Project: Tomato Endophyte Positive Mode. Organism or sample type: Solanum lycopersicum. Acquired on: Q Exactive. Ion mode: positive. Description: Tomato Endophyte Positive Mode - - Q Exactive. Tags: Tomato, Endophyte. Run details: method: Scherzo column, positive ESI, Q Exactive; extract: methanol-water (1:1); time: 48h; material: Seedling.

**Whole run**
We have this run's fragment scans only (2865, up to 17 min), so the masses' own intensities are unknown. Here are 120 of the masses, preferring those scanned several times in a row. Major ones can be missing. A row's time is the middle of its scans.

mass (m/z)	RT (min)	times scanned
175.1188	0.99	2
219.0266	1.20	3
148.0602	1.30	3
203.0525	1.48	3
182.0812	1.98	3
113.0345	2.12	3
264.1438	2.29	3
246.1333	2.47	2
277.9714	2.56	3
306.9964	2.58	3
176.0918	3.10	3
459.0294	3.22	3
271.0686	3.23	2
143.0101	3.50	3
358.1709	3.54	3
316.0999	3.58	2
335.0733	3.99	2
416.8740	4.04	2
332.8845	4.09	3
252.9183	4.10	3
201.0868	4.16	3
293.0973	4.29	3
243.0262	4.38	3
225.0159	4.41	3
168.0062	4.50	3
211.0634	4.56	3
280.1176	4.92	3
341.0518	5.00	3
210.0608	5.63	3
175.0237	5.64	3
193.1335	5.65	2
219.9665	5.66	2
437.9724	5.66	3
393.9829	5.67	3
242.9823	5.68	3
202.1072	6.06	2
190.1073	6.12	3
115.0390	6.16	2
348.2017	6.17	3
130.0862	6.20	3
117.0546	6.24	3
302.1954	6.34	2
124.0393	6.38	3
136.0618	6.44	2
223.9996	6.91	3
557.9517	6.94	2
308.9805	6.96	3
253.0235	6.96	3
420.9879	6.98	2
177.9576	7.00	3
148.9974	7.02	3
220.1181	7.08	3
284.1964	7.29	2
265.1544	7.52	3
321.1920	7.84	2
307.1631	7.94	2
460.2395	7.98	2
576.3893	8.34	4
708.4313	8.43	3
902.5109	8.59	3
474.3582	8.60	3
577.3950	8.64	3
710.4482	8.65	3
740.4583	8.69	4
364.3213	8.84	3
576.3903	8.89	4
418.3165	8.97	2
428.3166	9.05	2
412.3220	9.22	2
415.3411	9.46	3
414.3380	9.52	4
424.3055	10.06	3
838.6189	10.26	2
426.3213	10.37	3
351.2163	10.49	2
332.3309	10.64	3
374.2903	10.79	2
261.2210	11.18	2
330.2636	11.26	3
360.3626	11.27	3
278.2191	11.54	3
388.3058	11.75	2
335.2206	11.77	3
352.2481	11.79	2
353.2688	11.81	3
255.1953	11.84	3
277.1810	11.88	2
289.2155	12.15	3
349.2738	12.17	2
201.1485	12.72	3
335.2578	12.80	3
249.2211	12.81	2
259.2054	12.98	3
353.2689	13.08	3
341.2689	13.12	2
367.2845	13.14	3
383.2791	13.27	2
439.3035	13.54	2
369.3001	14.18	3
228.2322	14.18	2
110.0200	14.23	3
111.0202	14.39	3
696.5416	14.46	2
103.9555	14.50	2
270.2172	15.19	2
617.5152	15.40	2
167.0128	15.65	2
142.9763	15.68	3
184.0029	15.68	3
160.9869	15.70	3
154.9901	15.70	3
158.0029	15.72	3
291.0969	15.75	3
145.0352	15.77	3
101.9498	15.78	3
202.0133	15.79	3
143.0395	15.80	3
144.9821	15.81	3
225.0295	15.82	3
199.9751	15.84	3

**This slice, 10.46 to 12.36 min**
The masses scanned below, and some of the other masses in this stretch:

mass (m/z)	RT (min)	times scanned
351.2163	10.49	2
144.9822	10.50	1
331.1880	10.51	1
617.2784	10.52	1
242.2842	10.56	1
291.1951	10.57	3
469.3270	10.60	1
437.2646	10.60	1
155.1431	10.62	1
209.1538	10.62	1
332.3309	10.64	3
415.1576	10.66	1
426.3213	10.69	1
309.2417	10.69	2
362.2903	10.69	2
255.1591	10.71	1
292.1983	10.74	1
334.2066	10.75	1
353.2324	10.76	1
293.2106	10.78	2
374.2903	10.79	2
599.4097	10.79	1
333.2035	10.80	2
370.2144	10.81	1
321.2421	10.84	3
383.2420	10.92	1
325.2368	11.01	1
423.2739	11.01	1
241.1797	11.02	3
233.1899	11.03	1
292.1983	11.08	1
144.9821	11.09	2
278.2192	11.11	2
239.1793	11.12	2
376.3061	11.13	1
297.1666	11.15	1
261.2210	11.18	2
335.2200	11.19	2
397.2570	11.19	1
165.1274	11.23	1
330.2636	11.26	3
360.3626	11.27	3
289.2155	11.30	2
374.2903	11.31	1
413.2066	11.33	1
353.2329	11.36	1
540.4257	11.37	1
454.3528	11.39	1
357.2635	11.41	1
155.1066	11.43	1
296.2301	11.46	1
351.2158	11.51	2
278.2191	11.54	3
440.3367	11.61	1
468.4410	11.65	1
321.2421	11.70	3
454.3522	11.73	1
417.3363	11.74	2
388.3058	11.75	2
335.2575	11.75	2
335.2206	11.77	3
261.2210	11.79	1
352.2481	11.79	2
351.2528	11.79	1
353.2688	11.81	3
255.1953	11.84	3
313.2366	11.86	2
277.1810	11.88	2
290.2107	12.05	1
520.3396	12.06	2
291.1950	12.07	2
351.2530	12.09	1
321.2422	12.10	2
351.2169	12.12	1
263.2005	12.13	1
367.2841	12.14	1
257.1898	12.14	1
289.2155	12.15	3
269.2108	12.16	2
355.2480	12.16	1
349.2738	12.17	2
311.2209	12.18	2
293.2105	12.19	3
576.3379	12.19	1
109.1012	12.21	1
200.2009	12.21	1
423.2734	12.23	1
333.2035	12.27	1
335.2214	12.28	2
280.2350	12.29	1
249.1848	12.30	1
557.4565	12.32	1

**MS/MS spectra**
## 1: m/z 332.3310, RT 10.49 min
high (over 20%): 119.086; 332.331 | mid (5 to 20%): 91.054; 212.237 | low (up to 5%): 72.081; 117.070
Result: Ion formula C23H42N+; adduct and structure open. Class: Benzene and substituted derivatives.
Assigned peaks: m/z 332.331 C23H42N+ (precursor); m/z 212.237 C14H30N+; m/z 119.086 C9H11+; m/z 91.054 C7H7+; m/z 72.081 C4H10N+

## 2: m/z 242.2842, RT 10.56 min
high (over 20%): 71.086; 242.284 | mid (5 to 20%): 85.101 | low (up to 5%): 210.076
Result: Ion formula C16H36N+; adduct and structure open. Class: Organonitrogen compounds.
Assigned peaks: m/z 242.284 C16H36N+ (precursor); m/z 85.101 C6H13+; m/z 71.086 C5H11+

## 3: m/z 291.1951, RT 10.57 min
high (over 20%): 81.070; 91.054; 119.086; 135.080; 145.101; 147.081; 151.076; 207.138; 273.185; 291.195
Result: Level 3: related to the [M+H-H2O]+ ion of FA 18:4+1O, CCC=CCC1C(=O)C=CC1CCCCCCCC(=O)O, with +O (+15.9949 Da). Ion formula C18H27O3+. Treat the relationship as a lead only.
Assigned peaks: m/z 291.195 C18H27O3+ (precursor); m/z 273.185 C18H25O2+; m/z 207.138 C13H19O2+; m/z 151.076 C9H11O2+; m/z 147.081 C10H11O+; m/z 145.101 C11H13+; m/z 135.080 C9H11O+; m/z 119.086 C9H11+; m/z 91.054 C7H7+; m/z 81.070 C6H9+

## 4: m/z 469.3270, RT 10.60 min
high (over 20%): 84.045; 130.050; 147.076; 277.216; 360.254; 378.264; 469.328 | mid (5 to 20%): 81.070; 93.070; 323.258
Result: Ion C25H45N2O6+, likely [M+H]+ of C25H44N2O6; structure open. Class: Carboxylic acids and derivatives.
Assigned peaks: m/z 469.328 C25H45N2O6+ (precursor); m/z 378.264 C22H36NO4+; m/z 360.254 C22H34NO3+; m/z 323.258 C20H35O3+; m/z 277.216 C18H29O2+; m/z 147.076 C5H11N2O3+; m/z 130.050 C5H8NO3+; m/z 93.070 C7H9+; m/z 84.045 C4H6NO+; m/z 81.070 C6H9+

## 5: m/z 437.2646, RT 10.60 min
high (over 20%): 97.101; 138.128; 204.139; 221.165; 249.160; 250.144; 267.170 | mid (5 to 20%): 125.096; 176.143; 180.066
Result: Ion C23H37N2O6+, likely [M+H]+ of C23H36N2O6; structure open. Class: Carboxylic acids and derivatives.
Assigned peaks: m/z 267.170 C14H23N2O3+; m/z 250.144 C14H20NO3+; m/z 249.160 C14H21N2O2+; m/z 221.165 C13H21N2O+; m/z 204.139 C13H18NO+; m/z 180.066 C9H10NO3+; m/z 176.143 C12H18N+; m/z 138.128 C9H16N+; m/z 125.096 C8H13O+; m/z 97.101 C7H13+

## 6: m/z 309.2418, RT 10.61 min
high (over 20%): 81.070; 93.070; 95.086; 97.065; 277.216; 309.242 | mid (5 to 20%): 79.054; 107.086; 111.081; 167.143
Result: Tentatively the lipid MG 16:2 (C19H34O4, [M+H-H2O]+).
Assigned peaks: m/z 309.242 C19H33O3+ (precursor); m/z 277.216 C18H29O2+; m/z 167.143 C11H19O+; m/z 111.081 C7H11O+; m/z 107.086 C8H11+; m/z 97.065 C6H9O+; m/z 95.086 C7H11+; m/z 93.070 C7H9+; m/z 81.070 C6H9+; m/z 79.054 C6H7+

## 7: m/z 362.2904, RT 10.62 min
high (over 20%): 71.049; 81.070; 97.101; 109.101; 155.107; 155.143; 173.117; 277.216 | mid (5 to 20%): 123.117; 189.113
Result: Tentatively the lipid FA 19:1;O3 (C19H36O5, [M+NH4]+).
Assigned peaks: m/z 277.216 C18H29O2+; m/z 189.113 C9H17O4+; m/z 173.117 C9H17O3+; m/z 155.143 C10H19O+; m/z 155.107 C9H15O2+; m/z 123.117 C9H15+; m/z 109.101 C8H13+; m/z 97.101 C7H13+; m/z 81.070 C6H9+; m/z 71.049 C4H7O+

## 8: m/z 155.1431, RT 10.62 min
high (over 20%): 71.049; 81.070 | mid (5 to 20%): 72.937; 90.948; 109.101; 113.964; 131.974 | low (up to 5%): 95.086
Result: Ion C10H19O+, likely [M+H]+ of C10H18O; structure open.
Possible structures for C10H18O [M+H]+ (probability): dec-3-en-2-one, CCCCCCC=CC(C)=O, p=36%; dec-2-enal, CCCCCCCC=CC=O, p=8%; Linalool, C=CC(C)(O)CCC=C(C)C, p=8%; not listed, p=48%
Assigned peaks: m/z 109.101 C8H13+; m/z 81.070 C6H9+; m/z 71.049 C4H7O+

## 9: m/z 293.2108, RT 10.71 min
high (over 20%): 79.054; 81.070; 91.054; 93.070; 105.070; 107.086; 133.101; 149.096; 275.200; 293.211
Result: Tentatively the lipid FA 18:4;O (C18H28O3, [M+H]+).
Assigned peaks: m/z 293.211 C18H29O3+ (precursor); m/z 275.200 C18H27O2+; m/z 149.096 C10H13O+; m/z 133.101 C10H13+; m/z 107.086 C8H11+; m/z 105.070 C8H9+; m/z 93.070 C7H9+; m/z 91.054 C7H7+; m/z 81.070 C6H9+; m/z 79.054 C6H7+

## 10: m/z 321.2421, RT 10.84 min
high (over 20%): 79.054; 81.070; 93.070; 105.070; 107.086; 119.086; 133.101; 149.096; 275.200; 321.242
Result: Tentatively the lipid FA 18:4;O ethyl ester (C20H32O3, [M+H]+).
Assigned peaks: m/z 321.242 C20H33O3+ (precursor); m/z 275.200 C18H27O2+; m/z 149.096 C10H13O+; m/z 133.101 C10H13+; m/z 119.086 C9H11+; m/z 107.086 C8H11+; m/z 105.070 C8H9+; m/z 93.070 C7H9+; m/z 81.070 C6H9+; m/z 79.054 C6H7+

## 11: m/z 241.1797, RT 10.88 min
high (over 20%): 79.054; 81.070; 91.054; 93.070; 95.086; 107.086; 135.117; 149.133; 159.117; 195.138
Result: Tentatively the lipid FA 12:2;O ethyl ester (C14H24O3, [M+H]+).
Assigned peaks: m/z 195.138 C12H19O2+; m/z 159.117 C12H15+; m/z 149.133 C11H17+; m/z 135.117 C10H15+; m/z 107.086 C8H11+; m/z 95.086 C7H11+; m/z 93.070 C7H9+; m/z 91.054 C7H7+; m/z 81.070 C6H9+; m/z 79.054 C6H7+

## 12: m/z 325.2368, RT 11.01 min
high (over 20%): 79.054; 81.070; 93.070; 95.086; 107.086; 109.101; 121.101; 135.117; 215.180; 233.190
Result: Probably MG 16:3, C19H32O4, as [M+H]+.
Assigned peaks: m/z 233.190 C16H25O+; m/z 215.180 C16H23+; m/z 135.117 C10H15+; m/z 121.101 C9H13+; m/z 109.101 C8H13+; m/z 107.086 C8H11+; m/z 95.086 C7H11+; m/z 93.070 C7H9+; m/z 81.070 C6H9+; m/z 79.054 C6H7+

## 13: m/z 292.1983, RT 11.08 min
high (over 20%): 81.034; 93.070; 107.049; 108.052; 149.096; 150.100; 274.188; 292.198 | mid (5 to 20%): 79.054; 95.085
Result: Ion formula C18H27O3+; adduct and structure open. The selected precursor is its M+1 isotope peak.

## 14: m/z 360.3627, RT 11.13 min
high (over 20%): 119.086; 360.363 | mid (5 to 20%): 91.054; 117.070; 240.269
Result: [M]+ of C25H46N; a weak lead is (4-ethylphenyl)methyl-dimethyl-tetradecylazanium, CCCCCCCCCCCCCC[N+](C)(C)Cc1ccc(CC)cc1 or something close to it. Class: Benzene and substituted derivatives.
Assigned peaks: m/z 360.363 C25H46N+ (precursor); m/z 240.269 C16H34N+; m/z 119.086 C9H11+; m/z 117.070 C9H9+; m/z 91.054 C7H7+

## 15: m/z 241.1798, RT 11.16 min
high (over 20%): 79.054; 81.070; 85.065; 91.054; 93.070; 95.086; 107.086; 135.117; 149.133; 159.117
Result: Tentatively the lipid FA 12:2;O ethyl ester (C14H24O3, [M+H]+).
Assigned peaks: m/z 159.117 C12H15+; m/z 149.133 C11H17+; m/z 135.117 C10H15+; m/z 107.086 C8H11+; m/z 95.086 C7H11+; m/z 93.070 C7H9+; m/z 91.054 C7H7+; m/z 85.065 C5H9O+; m/z 81.070 C6H9+; m/z 79.054 C6H7+

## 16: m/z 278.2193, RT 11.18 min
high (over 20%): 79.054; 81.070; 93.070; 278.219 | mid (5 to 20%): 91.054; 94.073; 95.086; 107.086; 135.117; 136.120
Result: Ion formula C18H29O2+; adduct and structure open. The selected precursor is its M+1 isotope peak.

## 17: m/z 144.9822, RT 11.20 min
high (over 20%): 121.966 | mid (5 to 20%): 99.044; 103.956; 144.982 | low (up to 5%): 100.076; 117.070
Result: Reads as inorganic or metal-containing ion. This scan alone may not settle the call.

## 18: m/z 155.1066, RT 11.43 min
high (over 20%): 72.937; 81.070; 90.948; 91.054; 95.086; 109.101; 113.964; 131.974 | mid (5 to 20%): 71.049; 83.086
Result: Ion C9H15O2+, likely [M+H]+ of C9H14O2; structure open.
Possible structures for C9H14O2 [M+H]+ (probability): 4-Oxo-2-nonenal, CCCCCC(=O)C=CC=O, p=5%; 5-pentyl-3H-furan-2-one, CCCCCC1=CCC(=O)O1, p=5%; 2-propan-2-ylcyclohexane-1,4-dione, CC(C)C1CC(=O)CCC1=O, p=3%; not listed, p=87%
Assigned peaks: m/z 109.101 C8H13+; m/z 95.086 C7H11+; m/z 91.054 C7H7+; m/z 83.086 C6H11+; m/z 81.070 C6H9+; m/z 71.049 C4H7O+

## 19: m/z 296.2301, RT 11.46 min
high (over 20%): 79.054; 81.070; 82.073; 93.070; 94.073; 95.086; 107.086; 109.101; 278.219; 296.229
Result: Ion formula C18H31O3+; adduct and structure open. The selected precursor is its M+1 isotope peak.

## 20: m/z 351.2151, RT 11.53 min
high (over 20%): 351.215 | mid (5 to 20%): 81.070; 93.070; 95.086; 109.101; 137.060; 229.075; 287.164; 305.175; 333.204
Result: Ion formula C20H31O5+; adduct and structure open. This scan alone may not settle the call.
Assigned peaks: m/z 351.215 C20H31O5+ (precursor); m/z 305.175 C18H25O4+; m/z 287.164 C18H23O3+; m/z 137.060 C8H9O2+; m/z 109.101 C8H13+; m/z 95.086 C7H11+; m/z 93.070 C7H9+; m/z 81.070 C6H9+

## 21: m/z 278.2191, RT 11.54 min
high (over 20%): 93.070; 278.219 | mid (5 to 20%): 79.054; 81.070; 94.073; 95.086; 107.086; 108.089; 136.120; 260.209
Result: Ion formula C18H29O2+; adduct and structure open. Class: Fatty Acyls. The selected precursor is its M+1 isotope peak.

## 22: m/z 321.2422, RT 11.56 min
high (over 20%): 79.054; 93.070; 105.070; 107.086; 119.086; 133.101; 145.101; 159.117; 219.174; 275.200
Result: Tentatively the lipid FA 18:4;O ethyl ester (C20H32O3, [M+H]+).
Assigned peaks: m/z 275.200 C18H27O2+; m/z 219.174 C15H23O+; m/z 159.117 C12H15+; m/z 145.101 C11H13+; m/z 133.101 C10H13+; m/z 119.086 C9H11+; m/z 107.086 C8H11+; m/z 105.070 C8H9+; m/z 93.070 C7H9+; m/z 79.054 C6H7+

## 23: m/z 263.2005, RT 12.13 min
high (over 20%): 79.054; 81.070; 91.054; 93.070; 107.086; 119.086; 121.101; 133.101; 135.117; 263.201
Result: Ion formula C17H27O2+; adduct and structure open.
Assigned peaks: m/z 263.201 C17H27O2+ (precursor); m/z 135.117 C10H15+; m/z 133.101 C10H13+; m/z 121.101 C9H13+; m/z 119.086 C9H11+; m/z 107.086 C8H11+; m/z 93.070 C7H9+; m/z 91.054 C7H7+; m/z 81.070 C6H9+; m/z 79.054 C6H7+

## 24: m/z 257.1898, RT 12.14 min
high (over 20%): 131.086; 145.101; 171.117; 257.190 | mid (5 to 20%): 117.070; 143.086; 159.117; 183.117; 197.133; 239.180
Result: Ion formula C18H25O+; adduct and structure open.
Assigned peaks: m/z 257.190 C18H25O+ (precursor); m/z 239.180 C18H23+; m/z 197.133 C15H17+; m/z 183.117 C14H15+; m/z 171.117 C13H15+; m/z 159.117 C12H15+; m/z 145.101 C11H13+; m/z 143.086 C11H11+; m/z 131.086 C10H11+; m/z 117.070 C9H9+

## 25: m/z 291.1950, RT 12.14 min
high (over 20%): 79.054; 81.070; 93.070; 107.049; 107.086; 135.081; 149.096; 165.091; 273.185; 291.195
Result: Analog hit: FA 18:4+1O | CCC=CCC1C(=O)C=CC1CCCCCCCC(=O)O | [M+H-H2O]+ | delta +15.9949 | +O. That gives C18H27O3+. The formula is firmer than the structure.
Assigned peaks: m/z 291.195 C18H27O3+ (precursor); m/z 273.185 C18H25O2+; m/z 165.091 C10H13O2+; m/z 149.096 C10H13O+; m/z 135.081 C9H11O+; m/z 107.086 C8H11+; m/z 107.049 C7H7O+; m/z 93.070 C7H9+; m/z 81.070 C6H9+; m/z 79.054 C6H7+

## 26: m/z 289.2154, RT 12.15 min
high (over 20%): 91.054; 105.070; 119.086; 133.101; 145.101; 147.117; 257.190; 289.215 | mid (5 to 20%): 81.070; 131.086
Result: Ion formula C19H29O2+; adduct and structure open.
Assigned peaks: m/z 289.215 C19H29O2+ (precursor); m/z 257.190 C18H25O+; m/z 147.117 C11H15+; m/z 145.101 C11H13+; m/z 133.101 C10H13+; m/z 131.086 C10H11+; m/z 119.086 C9H11+; m/z 105.070 C8H9+; m/z 91.054 C7H7+; m/z 81.070 C6H9+

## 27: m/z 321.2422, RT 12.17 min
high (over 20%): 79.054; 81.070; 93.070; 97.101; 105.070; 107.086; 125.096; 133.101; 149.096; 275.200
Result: Ion formula C20H33O3+; adduct and structure open.
Assigned peaks: m/z 275.200 C18H27O2+; m/z 149.096 C10H13O+; m/z 133.101 C10H13+; m/z 125.096 C8H13O+; m/z 107.086 C8H11+; m/z 105.070 C8H9+; m/z 97.101 C7H13+; m/z 93.070 C7H9+; m/z 81.070 C6H9+; m/z 79.054 C6H7+

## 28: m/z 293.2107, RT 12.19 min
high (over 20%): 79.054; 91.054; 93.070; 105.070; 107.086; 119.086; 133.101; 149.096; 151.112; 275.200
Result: Ion formula C18H29O3+; adduct and structure open. Class: Fatty Acyls.
Assigned peaks: m/z 275.200 C18H27O2+; m/z 151.112 C10H15O+; m/z 149.096 C10H13O+; m/z 133.101 C10H13+; m/z 119.086 C9H11+; m/z 107.086 C8H11+; m/z 105.070 C8H9+; m/z 93.070 C7H9+; m/z 91.054 C7H7+; m/z 79.054 C6H7+

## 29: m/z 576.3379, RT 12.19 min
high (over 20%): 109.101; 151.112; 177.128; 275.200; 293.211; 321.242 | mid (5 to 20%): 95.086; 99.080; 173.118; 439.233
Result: Ion formula probably C28H50NO11+. Another ion of the same compound would help confirm this.
Assigned peaks: m/z 321.242 C20H33O3+; m/z 293.211 C18H29O3+; m/z 275.200 C18H27O2+; m/z 177.128 C12H17O+; m/z 173.118 C9H17O3+; m/z 151.112 C10H15O+; m/z 109.101 C8H13+; m/z 99.080 C6H11O+; m/z 95.086 C7H11+

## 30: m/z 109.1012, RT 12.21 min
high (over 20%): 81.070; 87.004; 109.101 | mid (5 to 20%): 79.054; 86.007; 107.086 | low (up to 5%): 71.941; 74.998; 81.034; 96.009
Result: Ion formula C8H13+; adduct and structure open.
Assigned peaks: m/z 109.101 C8H13+ (precursor); m/z 81.070 C6H9+; m/z 79.054 C6H7+

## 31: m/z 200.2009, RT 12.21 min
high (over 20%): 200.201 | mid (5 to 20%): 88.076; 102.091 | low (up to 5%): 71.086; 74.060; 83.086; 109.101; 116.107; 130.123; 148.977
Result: Likely Dodecanamide, CCCCCCCCCCCC(N)=O or a close isomer (C12H25NO, [M+H]+). Class: Fatty Acyls.
Assigned peaks: m/z 200.201 C12H26NO+ (precursor); m/z 130.123 C7H16NO+; m/z 116.107 C6H14NO+; m/z 109.101 C8H13+; m/z 102.091 C5H12NO+; m/z 88.076 C4H10NO+; m/z 83.086 C6H11+; m/z 74.060 C3H8NO+; m/z 71.086 C5H11+

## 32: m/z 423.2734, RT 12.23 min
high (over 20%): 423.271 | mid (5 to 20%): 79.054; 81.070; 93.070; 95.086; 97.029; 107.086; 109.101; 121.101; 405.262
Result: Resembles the [M+H-H2O]+ spectrum of FA 18:3 (m/z 261.2213); the precursor differs by +C6H10O5. That gives C24H39O6+. The link is tentative.
Assigned peaks: m/z 423.271 C24H39O6+ (precursor); m/z 405.262 C24H37O5+; m/z 121.101 C9H13+; m/z 109.101 C8H13+; m/z 107.086 C8H11+; m/z 95.086 C7H11+; m/z 93.070 C7H9+; m/z 81.070 C6H9+; m/z 79.054 C6H7+

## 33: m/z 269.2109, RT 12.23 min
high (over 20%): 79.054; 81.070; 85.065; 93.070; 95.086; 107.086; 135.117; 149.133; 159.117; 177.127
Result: Ion formula probably C16H29O3+.
Assigned peaks: m/z 149.133 C11H17+; m/z 135.117 C10H15+; m/z 107.086 C8H11+; m/z 95.086 C7H11+; m/z 93.070 C7H9+; m/z 85.065 C5H9O+; m/z 81.070 C6H9+; m/z 79.054 C6H7+

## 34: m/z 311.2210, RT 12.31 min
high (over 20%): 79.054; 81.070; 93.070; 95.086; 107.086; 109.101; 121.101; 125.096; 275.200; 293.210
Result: Ion formula C18H31O4+; adduct and structure open. Class: Fatty Acyls.
Assigned peaks: m/z 293.210 C18H29O3+; m/z 275.200 C18H27O2+; m/z 125.096 C8H13O+; m/z 121.101 C9H13+; m/z 109.101 C8H13+; m/z 107.086 C8H11+; m/z 95.086 C7H11+; m/z 93.070 C7H9+; m/z 81.070 C6H9+; m/z 79.054 C6H7+

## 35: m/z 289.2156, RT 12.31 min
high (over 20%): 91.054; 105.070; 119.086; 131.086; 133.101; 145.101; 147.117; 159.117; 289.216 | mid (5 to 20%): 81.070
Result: Ion formula C19H29O2+; adduct and structure open.
Assigned peaks: m/z 289.216 C19H29O2+ (precursor); m/z 159.117 C12H15+; m/z 147.117 C11H15+; m/z 145.101 C11H13+; m/z 133.101 C10H13+; m/z 131.086 C10H11+; m/z 119.086 C9H11+; m/z 105.070 C8H9+; m/z 91.054 C7H7+; m/z 81.070 C6H9+

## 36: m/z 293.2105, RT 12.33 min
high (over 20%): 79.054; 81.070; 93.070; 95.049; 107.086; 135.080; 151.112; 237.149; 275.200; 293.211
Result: Ion formula C18H29O3+; adduct and structure open. Class: Fatty Acyls.
Assigned peaks: m/z 293.211 C18H29O3+ (precursor); m/z 275.200 C18H27O2+; m/z 237.149 C14H21O3+; m/z 151.112 C10H15O+; m/z 135.080 C9H11O+; m/z 107.086 C8H11+; m/z 95.049 C6H7O+; m/z 93.070 C7H9+; m/z 81.070 C6H9+; m/z 79.054 C6H7+

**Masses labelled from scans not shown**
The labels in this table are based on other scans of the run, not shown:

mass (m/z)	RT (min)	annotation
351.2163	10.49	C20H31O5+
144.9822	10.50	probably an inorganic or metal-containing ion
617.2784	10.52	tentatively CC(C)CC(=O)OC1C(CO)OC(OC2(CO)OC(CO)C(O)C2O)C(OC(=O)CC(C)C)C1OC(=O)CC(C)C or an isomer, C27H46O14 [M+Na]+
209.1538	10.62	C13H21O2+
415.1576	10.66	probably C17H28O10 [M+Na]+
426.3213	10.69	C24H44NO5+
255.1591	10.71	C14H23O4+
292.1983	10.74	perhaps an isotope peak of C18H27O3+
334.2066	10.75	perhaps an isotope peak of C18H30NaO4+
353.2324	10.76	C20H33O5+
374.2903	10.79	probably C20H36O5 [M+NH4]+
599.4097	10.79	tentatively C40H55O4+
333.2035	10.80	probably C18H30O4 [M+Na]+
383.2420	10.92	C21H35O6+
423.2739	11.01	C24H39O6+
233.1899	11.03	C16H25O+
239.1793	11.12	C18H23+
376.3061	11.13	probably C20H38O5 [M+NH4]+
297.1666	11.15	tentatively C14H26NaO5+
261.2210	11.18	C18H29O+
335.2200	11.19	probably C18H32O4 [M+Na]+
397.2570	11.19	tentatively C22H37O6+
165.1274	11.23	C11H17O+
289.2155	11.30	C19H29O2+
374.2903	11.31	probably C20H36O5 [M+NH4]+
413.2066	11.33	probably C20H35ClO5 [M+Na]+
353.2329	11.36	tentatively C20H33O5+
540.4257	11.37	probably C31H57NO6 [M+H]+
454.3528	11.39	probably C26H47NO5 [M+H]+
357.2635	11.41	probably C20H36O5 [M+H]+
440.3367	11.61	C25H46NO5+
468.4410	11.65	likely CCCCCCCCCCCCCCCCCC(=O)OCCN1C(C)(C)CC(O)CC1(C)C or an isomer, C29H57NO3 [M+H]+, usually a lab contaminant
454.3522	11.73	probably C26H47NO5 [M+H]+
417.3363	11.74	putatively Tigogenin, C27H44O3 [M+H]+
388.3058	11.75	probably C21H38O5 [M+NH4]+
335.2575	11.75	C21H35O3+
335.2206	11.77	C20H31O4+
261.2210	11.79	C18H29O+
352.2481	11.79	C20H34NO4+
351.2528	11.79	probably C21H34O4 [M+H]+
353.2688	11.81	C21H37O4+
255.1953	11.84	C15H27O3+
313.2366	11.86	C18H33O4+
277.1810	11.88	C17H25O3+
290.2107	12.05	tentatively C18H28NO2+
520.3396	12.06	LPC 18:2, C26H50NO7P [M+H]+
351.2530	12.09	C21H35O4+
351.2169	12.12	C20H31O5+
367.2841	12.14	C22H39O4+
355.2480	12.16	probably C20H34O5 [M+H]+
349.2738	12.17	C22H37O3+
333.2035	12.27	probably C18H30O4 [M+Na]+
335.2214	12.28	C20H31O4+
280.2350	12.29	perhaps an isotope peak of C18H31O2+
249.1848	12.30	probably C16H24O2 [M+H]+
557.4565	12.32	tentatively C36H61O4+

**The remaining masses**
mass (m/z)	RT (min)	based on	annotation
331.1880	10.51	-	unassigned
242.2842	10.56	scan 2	C16H36N+
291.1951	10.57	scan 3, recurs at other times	C18H27O3+ (perhaps background, or a peak's tail)
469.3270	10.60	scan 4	probably C25H44N2O6 [M+H]+
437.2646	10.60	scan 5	probably C23H36N2O6 [M+H]+
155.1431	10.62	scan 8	probably C10H18O [M+H]+
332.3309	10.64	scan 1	C23H42N+
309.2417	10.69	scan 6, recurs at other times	tentatively MG 16:2, C19H34O4 [M+H-H2O]+ (perhaps background, or a peak's tail)
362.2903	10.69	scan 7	tentatively FA 19:1;O3, C19H36O5 [M+NH4]+
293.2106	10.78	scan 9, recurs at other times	tentatively FA 18:4;O, C18H28O3 [M+H]+ (perhaps background, or a peak's tail)
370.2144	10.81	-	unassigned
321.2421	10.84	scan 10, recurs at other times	tentatively FA 18:4;O ethyl ester, C20H32O3 [M+H]+ (perhaps background, or a peak's tail)
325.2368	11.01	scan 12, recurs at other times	likely MG 16:3, C19H32O4 [M+H]+ (perhaps background, or a peak's tail)
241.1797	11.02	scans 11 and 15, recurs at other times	tentatively FA 12:2;O ethyl ester, C14H24O3 [M+H]+ (perhaps background, or a peak's tail)
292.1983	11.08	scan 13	perhaps an isotope peak of C18H27O3+
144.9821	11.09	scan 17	probably an inorganic or metal-containing ion
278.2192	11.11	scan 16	perhaps an isotope peak of C18H29O2+
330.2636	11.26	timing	probably [M+NH4]+ of the molecule that gives 335.2200 (C18H32O4)
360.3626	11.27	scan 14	tentatively (4-ethylphenyl)methyl-dimethyl-tetradecylazanium or an isomer, C25H46N [M]+, usually a lab contaminant
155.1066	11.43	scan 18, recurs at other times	probably C9H14O2 [M+H]+ (perhaps background, or a peak's tail)
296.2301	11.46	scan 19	perhaps an isotope peak of C18H31O3+
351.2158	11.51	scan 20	probably C20H31O5+
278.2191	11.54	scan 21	perhaps an isotope peak of C18H29O2+
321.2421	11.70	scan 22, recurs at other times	tentatively FA 18:4;O ethyl ester, C20H32O3 [M+H]+ (perhaps background, or a peak's tail)
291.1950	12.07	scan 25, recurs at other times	C18H27O3+ (perhaps background, or a peak's tail)
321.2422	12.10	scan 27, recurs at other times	C20H33O3+ (perhaps background, or a peak's tail)
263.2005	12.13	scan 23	C17H27O2+
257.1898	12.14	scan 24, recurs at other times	C18H25O+ (perhaps background, or a peak's tail)
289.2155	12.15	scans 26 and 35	C19H29O2+
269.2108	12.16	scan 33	tentatively C16H29O3+
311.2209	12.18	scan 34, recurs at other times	C18H31O4+ (perhaps background, or a peak's tail)
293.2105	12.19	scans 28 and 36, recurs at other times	C18H29O3+ (perhaps background, or a peak's tail)
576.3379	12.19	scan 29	tentatively C28H50NO11+
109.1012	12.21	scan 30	C8H13+
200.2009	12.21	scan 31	likely Dodecanamide or an isomer, C12H25NO [M+H]+, usually a lab contaminant
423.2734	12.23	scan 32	C24H39O6+

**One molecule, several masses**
- At 11.19 min, 2 masses probably come from one molecule, C18H32O4: 335.2200 [M+Na]+ and 330.2636 [M+NH4]+.